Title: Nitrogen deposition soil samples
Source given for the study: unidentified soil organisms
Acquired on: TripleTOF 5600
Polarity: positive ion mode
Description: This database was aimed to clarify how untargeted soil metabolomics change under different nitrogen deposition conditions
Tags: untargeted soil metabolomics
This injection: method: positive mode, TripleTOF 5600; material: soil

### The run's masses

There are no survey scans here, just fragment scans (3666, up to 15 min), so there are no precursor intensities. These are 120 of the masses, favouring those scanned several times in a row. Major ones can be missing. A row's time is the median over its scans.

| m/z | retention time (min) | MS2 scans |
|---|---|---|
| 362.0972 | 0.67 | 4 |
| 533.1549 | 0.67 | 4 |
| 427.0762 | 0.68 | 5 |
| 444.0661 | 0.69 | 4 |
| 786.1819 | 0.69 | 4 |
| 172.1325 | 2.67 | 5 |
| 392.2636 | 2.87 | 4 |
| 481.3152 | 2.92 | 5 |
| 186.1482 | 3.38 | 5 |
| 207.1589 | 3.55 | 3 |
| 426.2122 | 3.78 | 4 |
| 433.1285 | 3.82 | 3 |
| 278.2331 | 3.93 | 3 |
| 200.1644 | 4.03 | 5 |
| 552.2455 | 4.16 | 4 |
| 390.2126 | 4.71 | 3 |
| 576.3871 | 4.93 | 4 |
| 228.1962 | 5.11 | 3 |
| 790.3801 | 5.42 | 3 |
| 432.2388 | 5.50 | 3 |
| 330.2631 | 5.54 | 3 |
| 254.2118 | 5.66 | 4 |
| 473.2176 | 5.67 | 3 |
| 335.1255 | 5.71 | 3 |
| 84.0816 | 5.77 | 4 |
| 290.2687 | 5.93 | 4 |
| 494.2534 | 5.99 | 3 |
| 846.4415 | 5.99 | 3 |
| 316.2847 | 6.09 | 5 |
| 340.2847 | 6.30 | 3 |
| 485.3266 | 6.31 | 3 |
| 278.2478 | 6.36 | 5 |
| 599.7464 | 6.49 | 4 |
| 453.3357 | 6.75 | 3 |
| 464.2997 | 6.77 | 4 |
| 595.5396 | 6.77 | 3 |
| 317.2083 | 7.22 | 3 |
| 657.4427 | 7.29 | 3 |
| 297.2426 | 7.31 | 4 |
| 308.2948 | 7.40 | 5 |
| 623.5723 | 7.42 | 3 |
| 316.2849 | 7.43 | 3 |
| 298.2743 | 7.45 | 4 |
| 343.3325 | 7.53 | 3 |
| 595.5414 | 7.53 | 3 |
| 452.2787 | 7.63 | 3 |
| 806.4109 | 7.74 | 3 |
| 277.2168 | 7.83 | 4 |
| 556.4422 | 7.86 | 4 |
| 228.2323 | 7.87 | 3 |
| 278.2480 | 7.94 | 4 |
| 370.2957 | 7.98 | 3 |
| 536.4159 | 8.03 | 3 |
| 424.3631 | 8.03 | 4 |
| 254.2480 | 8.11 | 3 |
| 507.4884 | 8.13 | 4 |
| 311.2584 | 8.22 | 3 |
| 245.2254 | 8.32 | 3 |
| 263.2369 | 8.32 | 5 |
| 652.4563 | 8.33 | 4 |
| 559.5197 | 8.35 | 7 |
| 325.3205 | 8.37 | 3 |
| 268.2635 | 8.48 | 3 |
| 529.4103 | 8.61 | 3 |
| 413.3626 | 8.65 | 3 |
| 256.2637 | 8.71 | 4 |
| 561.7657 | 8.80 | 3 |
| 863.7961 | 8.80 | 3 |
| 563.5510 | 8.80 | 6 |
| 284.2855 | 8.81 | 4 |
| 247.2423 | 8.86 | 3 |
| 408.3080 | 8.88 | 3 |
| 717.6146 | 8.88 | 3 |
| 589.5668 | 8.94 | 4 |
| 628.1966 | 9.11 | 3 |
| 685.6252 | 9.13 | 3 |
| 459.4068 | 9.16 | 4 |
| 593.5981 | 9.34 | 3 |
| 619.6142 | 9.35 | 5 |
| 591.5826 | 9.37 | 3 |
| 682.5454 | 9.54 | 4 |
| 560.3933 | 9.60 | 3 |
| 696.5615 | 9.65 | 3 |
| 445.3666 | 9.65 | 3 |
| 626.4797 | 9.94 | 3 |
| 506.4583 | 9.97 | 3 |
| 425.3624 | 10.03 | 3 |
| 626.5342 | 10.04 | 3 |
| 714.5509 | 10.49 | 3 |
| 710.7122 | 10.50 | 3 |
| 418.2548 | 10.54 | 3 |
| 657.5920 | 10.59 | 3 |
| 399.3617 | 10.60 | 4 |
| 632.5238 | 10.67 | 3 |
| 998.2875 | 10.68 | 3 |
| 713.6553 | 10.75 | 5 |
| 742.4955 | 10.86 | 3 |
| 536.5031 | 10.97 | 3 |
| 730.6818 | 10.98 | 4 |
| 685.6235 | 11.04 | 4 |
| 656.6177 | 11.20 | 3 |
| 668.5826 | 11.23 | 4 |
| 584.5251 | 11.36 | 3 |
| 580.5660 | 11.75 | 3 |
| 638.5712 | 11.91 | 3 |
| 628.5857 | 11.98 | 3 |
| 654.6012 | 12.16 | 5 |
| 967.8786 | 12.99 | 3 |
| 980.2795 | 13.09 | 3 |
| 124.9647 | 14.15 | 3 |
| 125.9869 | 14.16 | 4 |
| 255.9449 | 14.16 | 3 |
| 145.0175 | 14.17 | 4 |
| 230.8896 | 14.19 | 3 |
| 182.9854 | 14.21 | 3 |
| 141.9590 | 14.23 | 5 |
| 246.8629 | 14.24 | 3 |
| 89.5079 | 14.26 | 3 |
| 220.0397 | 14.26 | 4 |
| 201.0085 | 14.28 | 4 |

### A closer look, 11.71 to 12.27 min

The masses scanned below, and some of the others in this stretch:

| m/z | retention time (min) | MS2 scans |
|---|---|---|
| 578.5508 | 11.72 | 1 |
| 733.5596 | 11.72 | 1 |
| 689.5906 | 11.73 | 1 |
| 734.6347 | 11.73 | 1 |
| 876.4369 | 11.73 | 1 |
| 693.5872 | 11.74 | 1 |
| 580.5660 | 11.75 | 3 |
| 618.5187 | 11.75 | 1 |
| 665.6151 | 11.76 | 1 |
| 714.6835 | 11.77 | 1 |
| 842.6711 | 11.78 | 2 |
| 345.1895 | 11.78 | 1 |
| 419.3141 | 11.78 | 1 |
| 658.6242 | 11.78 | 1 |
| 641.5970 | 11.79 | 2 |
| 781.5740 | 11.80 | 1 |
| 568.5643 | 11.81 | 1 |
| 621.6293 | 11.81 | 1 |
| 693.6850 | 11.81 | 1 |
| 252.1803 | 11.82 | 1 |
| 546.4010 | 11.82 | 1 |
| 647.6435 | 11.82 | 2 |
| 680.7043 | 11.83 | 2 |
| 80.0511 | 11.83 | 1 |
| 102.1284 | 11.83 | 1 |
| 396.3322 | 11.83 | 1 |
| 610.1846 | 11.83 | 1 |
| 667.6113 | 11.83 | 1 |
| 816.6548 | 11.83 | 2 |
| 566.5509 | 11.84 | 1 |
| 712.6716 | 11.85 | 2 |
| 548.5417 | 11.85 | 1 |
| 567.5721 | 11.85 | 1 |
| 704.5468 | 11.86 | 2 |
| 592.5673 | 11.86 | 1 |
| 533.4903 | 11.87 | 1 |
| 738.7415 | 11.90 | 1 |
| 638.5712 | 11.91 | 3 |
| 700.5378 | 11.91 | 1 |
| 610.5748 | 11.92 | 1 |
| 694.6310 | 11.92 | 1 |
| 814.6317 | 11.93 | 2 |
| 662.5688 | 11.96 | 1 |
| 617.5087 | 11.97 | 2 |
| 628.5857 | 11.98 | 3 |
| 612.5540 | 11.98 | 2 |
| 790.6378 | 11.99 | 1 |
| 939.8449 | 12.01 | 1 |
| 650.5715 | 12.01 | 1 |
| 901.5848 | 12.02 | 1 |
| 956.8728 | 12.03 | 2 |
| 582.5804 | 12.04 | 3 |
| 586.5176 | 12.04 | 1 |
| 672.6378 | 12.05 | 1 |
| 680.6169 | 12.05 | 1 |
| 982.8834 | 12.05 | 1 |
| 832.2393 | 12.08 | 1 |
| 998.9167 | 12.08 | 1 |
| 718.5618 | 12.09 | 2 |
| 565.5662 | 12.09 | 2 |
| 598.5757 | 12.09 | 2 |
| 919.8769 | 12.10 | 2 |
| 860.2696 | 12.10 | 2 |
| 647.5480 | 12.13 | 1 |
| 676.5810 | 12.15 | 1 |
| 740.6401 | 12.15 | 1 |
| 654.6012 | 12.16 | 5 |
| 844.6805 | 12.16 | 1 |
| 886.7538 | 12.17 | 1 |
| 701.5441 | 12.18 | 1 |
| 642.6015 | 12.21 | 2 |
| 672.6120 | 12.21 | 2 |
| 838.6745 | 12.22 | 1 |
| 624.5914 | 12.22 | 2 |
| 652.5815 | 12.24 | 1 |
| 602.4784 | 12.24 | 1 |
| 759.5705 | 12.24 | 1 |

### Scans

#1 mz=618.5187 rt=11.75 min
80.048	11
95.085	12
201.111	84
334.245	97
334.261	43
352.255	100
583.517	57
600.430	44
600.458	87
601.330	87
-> Tentative composition C37H73KNO3+. This ion alone may not settle the call.

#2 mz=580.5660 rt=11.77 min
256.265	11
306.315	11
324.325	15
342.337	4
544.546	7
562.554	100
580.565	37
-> Tentatively the lipid Cer 37:1;O2 (C37H73NO3, [M+H]+). (p = 0.54).
Assigned peaks: 580.565 C37H74NO3+ precursor | 562.554 C37H72NO2+ loss of H2O | 544.546 C37H70NO+ loss of 2 H2O | 342.337 C21H44NO2+ | 324.325 C21H42NO+ | 306.315 C21H40N+ | 256.265 C16H34NO+

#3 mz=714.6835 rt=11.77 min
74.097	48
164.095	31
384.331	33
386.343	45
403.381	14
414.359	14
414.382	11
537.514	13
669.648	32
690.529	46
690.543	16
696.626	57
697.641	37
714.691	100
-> Small ions: 74.097 C4H12N+.

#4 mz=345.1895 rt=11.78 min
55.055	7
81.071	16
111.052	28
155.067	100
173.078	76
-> Small ions: 81.071 C6H9+, 55.055 C4H7+.

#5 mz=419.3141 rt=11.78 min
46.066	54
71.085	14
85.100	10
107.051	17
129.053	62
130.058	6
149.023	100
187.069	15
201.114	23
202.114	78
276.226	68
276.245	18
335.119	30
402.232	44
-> Tentative composition C26H43O4+. This spectrum alone may not be enough to confirm it.

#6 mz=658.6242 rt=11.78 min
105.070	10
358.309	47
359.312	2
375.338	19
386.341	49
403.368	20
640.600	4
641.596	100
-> Tentative composition C42H80N3O2+. (p = 0.65).
Ranked candidates for C42H76N2O2 [M+NH4]+: CCCCCCCCCCCCCCCCCC(=O)NCc1cccc(CNC(=O)CCCCCCCCCCCCCCC)c1 (in silico): 20% | something else: 80%
Assigned peaks: 641.596 C42H77N2O2+ loss of NH3 | 403.368 C26H47N2O+ | 386.341 C26H44NO+ | 375.338 C24H43N2O+ | 358.309 C24H40NO+ | 105.070 C8H9+

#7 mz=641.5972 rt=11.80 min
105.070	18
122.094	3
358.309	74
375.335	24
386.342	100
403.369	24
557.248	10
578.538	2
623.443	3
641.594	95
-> Likely formula C42H76N2O2 ([M+H]+, ion C42H77N2O2+). (p = 0.88).
Ranked candidates for C42H76N2O2 [M+H]+: CCCCCCCCCCCCCCCCCC(=O)NCc1cccc(CNC(=O)CCCCCCCCCCCCCCC)c1 (in silico): 21% | something else: 79%
Assigned peaks: 641.594 C42H77N2O2+ precursor | 403.369 C26H47N2O+ | 386.342 C26H44NO+ | 375.335 C24H43N2O+ | 358.309 C24H40NO+ | 105.070 C8H9+

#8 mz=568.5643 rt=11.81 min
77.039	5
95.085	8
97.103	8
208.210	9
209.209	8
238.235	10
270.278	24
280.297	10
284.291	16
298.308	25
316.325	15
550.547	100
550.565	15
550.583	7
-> The ion is C36H74NO3+. A better scan would help confirm this.

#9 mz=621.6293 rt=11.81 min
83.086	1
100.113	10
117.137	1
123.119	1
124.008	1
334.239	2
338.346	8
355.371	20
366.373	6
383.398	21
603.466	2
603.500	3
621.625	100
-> Likely formula C40H80N2O2 ([M+H]+, ion C40H81N2O2+). (p = 0.97). Likely class: Fatty Acyls.
Ranked candidates for C40H80N2O2 [M+H]+: CCCCCCCCCCCCCCCCCC(=O)NCCCCCCNC(=O)CCCCCCCCCCCCCCC (in silico): 19% | N-[(5R)-5-(hexadecanoylamino)hexyl]octadecanamide, CCCCCCCCCCCCCCCCCC(=O)NCCCCC(C)NC(=O)CCCCCCCCCCCCCCC: 7% | N-[(2R)-6-(hexadecanoylamino)hexan-2-yl]octadecanamide, CCCCCCCCCCCCCCCCCC(=O)NC(C)CCCCNC(=O)CCCCCCCCCCCCCCC: 4% | something else: 70%
Assigned peaks: 621.625 C40H81N2O2+ precursor | 383.398 C24H51N2O+ | 366.373 C24H48NO+ | 355.371 C22H47N2O+ | 100.113 C6H14N+ | 83.086 C6H11+

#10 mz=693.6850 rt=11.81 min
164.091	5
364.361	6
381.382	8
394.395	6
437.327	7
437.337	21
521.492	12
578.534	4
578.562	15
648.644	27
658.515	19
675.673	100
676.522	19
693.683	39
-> Tentative formulas, best first: C44H89N2O3+ 0.90. If right, neutral C44H88N2O3, [M+H]+. If C44H89N2O3+: fragment formulas: 675.673 C44H87N2O2+, 521.492 C34H65O3+, 381.382 C24H49N2O+. Precursor loses H2O to 675.673.

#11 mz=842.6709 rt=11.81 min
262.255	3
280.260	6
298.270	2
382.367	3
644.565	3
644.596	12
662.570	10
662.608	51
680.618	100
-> Tentatively the lipid HexCer 42:2;O4 (C48H91NO10, [M+H]+). (p = 0.54).
Assigned peaks: 680.618 C42H82NO5+ | 662.608 C42H80NO4+ | 662.570 C41H76NO5+ | 644.596 C42H78NO3+

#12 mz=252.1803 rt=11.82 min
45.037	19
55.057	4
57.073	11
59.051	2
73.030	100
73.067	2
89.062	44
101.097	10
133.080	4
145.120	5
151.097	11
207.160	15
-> The ion is C11H26NO5+. This ion alone may not settle the call. Some main peaks are unassigned, so the spectrum may be mixed.

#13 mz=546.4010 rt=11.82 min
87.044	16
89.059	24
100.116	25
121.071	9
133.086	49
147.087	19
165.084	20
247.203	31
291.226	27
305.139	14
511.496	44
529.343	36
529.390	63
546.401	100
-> Likely formula C29H52O8 ([M+NH4]+, ion C29H56NO8+).

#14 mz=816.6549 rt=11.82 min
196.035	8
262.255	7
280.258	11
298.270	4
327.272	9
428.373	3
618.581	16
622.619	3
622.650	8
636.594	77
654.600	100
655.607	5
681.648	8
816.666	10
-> Tentatively the lipid HexCer 40:1;O4 (C46H89NO10, [M+H]+). (p = 0.63).
Assigned peaks: 655.607 C44H79O3+ | 654.600 C40H80NO5+ | 636.594 C40H78NO4+ | 622.650 C41H84NO2+ | 618.581 C40H76NO3+

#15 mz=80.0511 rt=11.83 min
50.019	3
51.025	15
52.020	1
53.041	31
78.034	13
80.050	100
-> The ion is C5H6N+.

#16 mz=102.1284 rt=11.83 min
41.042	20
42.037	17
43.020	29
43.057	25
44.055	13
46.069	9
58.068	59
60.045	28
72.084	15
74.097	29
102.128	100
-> Likely formula C6H15N ([M+H]+, ion C6H16N+). Some main peaks are unassigned, so the spectrum may be mixed.

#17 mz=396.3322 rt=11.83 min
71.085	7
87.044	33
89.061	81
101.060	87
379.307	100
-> Precursor loses NH3 to 379.307. Small ions: 89.061 C4H9O2+, 87.044 C4H7O2+, 71.085 C5H11+. Commonly read as 89.061 (polyethylene glycol unit), though other structures fit.

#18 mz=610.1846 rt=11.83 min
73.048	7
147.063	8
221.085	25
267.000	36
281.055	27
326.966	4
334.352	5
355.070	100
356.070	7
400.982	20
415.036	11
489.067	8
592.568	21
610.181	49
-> Reads as siloxane background ion. (p = 0.95)

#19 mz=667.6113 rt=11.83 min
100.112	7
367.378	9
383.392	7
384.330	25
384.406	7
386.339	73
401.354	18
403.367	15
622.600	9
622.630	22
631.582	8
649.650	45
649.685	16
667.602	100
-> Small ions: 100.112 C6H14N+.

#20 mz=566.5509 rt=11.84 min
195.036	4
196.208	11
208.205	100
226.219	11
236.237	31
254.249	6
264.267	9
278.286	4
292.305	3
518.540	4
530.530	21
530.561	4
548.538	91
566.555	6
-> Likely formula C36H71NO3 ([M+H]+, ion C36H72NO3+). (p = 0.94). Likely class: Sphingolipids.
Assigned peaks: 566.555 C36H72NO3+ precursor | 548.538 C36H70NO2+ loss of H2O | 530.530 C36H68NO+ loss of 2 H2O | 264.267 C18H34N+ | 254.249 C16H32NO+ | 236.237 C16H30N+ | 208.205 C14H26N+

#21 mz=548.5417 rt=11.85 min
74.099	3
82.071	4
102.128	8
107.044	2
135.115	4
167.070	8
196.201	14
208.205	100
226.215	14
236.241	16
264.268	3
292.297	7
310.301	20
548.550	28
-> Elutes with scan 20, and the two masses fit one molecule, C36H71NO3, as [M+H]+ there and [M+H-H2O]+ here. So this ion is probably C36H70NO2+.
Assigned peaks: 208.205 C14H26N+ | 102.128 C6H16N+

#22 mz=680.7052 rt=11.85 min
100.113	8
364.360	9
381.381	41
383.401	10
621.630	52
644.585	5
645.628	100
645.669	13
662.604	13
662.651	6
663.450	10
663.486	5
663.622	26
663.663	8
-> Precursor loses H2O + NH3 to 645.669, C3H9N to 621.630.

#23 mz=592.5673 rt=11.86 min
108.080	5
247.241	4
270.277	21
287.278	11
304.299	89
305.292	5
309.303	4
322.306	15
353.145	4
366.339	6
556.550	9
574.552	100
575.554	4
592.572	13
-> Likely the lipid Cer 38:2;O2 (C38H73NO3, [M+H]+). (p = 0.74).
Assigned peaks: 592.572 C38H74NO3+ precursor | 574.552 C38H72NO2+ loss of H2O | 366.339 C23H44NO2+ | 304.299 C21H38N+ | 108.080 C7H10N+

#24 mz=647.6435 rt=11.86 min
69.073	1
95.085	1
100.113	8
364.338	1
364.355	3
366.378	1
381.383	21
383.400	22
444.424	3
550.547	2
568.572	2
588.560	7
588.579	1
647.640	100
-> Likely formula C42H82N2O2 ([M+H]+, ion C42H83N2O2+). (p = 0.93). Likely class: Fatty Acyls.
Ranked candidates for C42H82N2O2 [M+H]+: CCCCCCCCC=CCCCCCCCC(=O)NCCCCC(C)NC(=O)CCCCCCCCCCCCCCCCC: 20% | CCCCCCCCC=CCCCCCCCC(=O)NCCCCCCNC(=O)CCCCCCCCCCCCCCCCC (in silico): 13% | something else: 67%
Assigned peaks: 647.640 C42H83N2O2+ precursor | 383.400 C24H51N2O+ | 381.383 C24H49N2O+ | 364.355 C24H46NO+ | 100.113 C6H14N+ | 95.085 C7H11+

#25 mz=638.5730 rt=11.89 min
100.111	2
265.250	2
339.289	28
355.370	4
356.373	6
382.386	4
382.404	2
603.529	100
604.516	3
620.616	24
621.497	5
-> Lipid: DG 18:1_18:1 (C39H72O5, [M+NH4]+). Double-bond positions are not determined.
Assigned peaks: 339.289 C21H39O3+

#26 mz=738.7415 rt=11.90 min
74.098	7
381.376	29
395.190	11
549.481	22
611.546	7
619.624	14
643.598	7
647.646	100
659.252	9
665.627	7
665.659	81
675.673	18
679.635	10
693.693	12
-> Unknown.

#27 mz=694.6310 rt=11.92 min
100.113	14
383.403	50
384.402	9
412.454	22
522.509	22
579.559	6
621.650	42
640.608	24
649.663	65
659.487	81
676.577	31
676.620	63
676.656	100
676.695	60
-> Precursor loses H2O to 676.620. Small ions: 100.113 C6H14N+.

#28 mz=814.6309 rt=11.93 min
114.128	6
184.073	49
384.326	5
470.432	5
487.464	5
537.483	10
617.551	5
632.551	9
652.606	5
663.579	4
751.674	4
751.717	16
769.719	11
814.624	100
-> Level 3: PC 38:2 | C46H88NO8P | [M+H]+. Sum composition; the individual chains are not resolved.
Assigned peaks: 814.624 C46H89NO8P+ precursor | 652.606 C44H78NO2+ | 617.551 C40H73O4+ | 384.326 C26H42NO+ | 184.073 C5H15NO4P+ | 114.128 C7H16N+

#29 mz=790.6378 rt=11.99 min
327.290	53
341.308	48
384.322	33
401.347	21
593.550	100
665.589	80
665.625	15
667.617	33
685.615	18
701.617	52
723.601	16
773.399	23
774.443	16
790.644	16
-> Level 4: C44H88NO10+.
Assigned peaks: 790.644 C44H88NO10+ precursor | 723.601 C40H83O10+ loss of C4H5N | 593.550 C38H73O4+ | 327.290 C20H39O3+

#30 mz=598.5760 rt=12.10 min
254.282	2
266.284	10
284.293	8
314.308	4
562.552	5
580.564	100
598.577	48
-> Likely formula C37H75NO4 ([M+H]+, ion C37H76NO4+). (p = 0.99). Likely class: Sphingolipids.
Assigned peaks: 598.577 C37H76NO4+ precursor | 580.564 C37H74NO3+ loss of H2O | 562.552 C37H72NO2+ loss of 2 H2O | 284.293 C18H38NO+ | 266.284 C18H36N+

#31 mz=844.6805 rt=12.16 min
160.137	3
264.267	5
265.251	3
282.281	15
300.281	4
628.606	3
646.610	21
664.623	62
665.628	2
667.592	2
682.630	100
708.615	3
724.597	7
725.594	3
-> Likely formula C48H93NO10 ([M+H]+, ion C48H94NO10+). (p = 0.96). Likely class: Sphingolipids.
Assigned peaks: 724.597 C39H82NO10+ | 682.630 C42H84NO5+ | 664.623 C42H82NO4+ | 646.610 C42H80NO3+ | 282.281 C18H36NO+ | 264.267 C18H34N+

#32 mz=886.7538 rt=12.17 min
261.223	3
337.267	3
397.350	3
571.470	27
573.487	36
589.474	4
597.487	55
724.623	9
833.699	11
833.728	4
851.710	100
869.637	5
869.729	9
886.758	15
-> Likely formula C55H96O7 ([M+NH4]+, ion C55H100NO7+). (p = 0.89). Likely class: Glycerolipids.
Assigned peaks: 886.758 C55H100NO7+ precursor | 869.729 C55H97O7+ loss of NH3 | 851.710 C55H95O6+ loss of H2O + NH3 | 833.699 C55H93O5+ loss of 2 H2O + NH3 | 724.623 C47H82NO4+ | 597.487 C39H65O4+ | 573.487 C37H65O4+ | 571.470 C37H63O4+

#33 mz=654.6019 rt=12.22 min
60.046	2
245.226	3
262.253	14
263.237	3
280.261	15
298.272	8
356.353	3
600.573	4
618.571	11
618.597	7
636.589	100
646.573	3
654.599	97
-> The ion is C40H80NO5+. (p = 1.00). Likely class: Sphingolipids.
Assigned peaks: 654.599 C40H80NO5+ precursor | 636.589 C40H78NO4+ loss of H2O | 600.573 C40H74NO2+ loss of 3 H2O | 298.272 C18H36NO2+ | 280.261 C18H34NO+ | 262.253 C18H32N+

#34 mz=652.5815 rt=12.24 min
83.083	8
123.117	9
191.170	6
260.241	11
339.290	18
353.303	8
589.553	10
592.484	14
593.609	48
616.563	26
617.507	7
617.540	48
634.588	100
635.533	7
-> Precursor loses 2 H2O to 616.563. Small ions: 123.117 C9H15+.

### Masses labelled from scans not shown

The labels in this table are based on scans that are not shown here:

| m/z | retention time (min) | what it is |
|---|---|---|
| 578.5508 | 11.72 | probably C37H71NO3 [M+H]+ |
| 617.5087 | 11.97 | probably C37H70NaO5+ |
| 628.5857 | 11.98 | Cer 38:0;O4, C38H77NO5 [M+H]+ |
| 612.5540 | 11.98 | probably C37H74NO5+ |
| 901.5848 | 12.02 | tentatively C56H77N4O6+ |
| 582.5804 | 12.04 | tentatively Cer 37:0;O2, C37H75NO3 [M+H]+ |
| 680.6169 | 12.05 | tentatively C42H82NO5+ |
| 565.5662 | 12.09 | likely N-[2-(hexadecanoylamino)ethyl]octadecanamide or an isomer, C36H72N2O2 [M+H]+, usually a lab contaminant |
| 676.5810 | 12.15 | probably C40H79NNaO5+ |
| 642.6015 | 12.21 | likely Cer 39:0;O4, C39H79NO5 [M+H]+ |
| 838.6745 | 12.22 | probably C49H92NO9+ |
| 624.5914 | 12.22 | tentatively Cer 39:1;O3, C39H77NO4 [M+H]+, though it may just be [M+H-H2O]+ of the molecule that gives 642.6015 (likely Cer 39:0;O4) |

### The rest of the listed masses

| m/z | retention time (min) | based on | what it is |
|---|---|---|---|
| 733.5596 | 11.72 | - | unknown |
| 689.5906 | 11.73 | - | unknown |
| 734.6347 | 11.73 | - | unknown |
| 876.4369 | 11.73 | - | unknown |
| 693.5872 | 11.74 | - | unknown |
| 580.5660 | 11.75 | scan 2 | tentatively Cer 37:1;O2, C37H73NO3 [M+H]+ |
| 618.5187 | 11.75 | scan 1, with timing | probably [M+K]+ of the molecule that gives 580.5660 (tentatively Cer 37:1;O2) |
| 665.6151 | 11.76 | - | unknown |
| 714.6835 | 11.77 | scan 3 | unknown |
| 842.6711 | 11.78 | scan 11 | tentatively HexCer 42:2;O4, C48H91NO10 [M+H]+ |
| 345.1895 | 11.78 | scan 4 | unknown |
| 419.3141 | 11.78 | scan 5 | tentatively C26H43O4+ |
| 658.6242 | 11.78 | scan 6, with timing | probably [M+NH4]+ of the molecule that gives 641.5970 (C42H76N2O2) |
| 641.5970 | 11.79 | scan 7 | probably C42H76N2O2 [M+H]+ |
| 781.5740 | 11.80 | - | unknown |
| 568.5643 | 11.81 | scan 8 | probably C36H74NO3+ |
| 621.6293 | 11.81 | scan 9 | probably C40H80N2O2 [M+H]+ |
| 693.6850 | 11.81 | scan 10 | unknown |
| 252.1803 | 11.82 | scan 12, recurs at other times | probably C11H26NO5+ (the spectrum may be mixed) (perhaps background, or a peak's tail) |
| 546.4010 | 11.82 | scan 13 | probably C29H52O8 [M+NH4]+ |
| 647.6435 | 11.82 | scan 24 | probably C42H82N2O2 [M+H]+ |
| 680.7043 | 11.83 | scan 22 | unknown |
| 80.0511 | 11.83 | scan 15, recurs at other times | probably C5H6N+ (perhaps background, or a peak's tail) |
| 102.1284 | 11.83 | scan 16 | probably C6H15N [M+H]+ (the spectrum may be mixed) |
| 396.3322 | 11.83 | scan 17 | unknown |
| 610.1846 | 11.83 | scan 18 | probably a siloxane background ion |
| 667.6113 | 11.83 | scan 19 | unknown |
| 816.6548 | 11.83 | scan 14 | tentatively HexCer 40:1;O4, C46H89NO10 [M+H]+ |
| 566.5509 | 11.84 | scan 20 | probably C36H71NO3 [M+H]+ |
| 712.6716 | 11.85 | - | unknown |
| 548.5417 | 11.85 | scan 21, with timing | probably [M+H-H2O]+ of the molecule that gives 566.5509 (C36H71NO3) |
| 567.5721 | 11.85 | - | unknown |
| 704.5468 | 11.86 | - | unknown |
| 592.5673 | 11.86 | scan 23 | likely Cer 38:2;O2, C38H73NO3 [M+H]+ |
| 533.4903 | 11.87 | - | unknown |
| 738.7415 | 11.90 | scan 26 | unknown |
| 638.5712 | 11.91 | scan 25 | DG 18:1_18:1, C39H72O5 [M+NH4]+ |
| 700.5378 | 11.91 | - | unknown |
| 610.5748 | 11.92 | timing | probably [M+H-H2O]+ of the molecule that gives 628.5857 (Cer 38:0;O4) |
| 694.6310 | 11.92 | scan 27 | unknown |
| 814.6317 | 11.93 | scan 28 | PC 38:2, C46H88NO8P [M+H]+ |
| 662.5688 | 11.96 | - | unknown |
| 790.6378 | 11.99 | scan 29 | C44H88NO10+ |
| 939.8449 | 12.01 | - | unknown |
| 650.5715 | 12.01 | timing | probably [M+Na]+ of the molecule that gives 628.5857 (Cer 38:0;O4) |
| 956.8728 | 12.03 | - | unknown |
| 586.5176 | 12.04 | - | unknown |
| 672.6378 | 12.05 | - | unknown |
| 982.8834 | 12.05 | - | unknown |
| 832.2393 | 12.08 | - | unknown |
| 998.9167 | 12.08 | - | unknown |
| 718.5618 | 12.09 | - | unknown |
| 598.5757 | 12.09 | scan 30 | probably C37H75NO4 [M+H]+ |
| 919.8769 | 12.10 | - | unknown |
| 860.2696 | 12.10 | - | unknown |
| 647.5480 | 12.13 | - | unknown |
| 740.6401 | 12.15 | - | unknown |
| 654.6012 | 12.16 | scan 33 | C40H80NO5+ |
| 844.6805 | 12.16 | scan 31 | probably C48H93NO10 [M+H]+ |
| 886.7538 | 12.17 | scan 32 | probably C55H96O7 [M+NH4]+ |
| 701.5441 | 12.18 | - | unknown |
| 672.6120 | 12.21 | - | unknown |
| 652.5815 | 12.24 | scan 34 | unknown |
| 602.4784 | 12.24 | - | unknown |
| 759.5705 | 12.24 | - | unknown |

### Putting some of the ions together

- At 11.75 min, 2 masses probably come from one molecule, tentatively Cer 37:1;O2 (C37H73NO3): 580.5660 [M+H]+ and 618.5187 [M+K]+.
- At 11.79 min, 2 masses probably come from one molecule, C42H76N2O2: 641.5970 [M+H]+ and 658.6242 [M+NH4]+.
- At 11.84 min, 2 masses probably come from one molecule, C36H71NO3: 566.5509 [M+H]+ and 548.5417 [M+H-H2O]+.
- At 11.98 min, 3 masses probably come from one molecule, Cer 38:0;O4 (C38H77NO5): 628.5857 [M+H]+, 650.5715 [M+Na]+ and 610.5748 [M+H-H2O]+.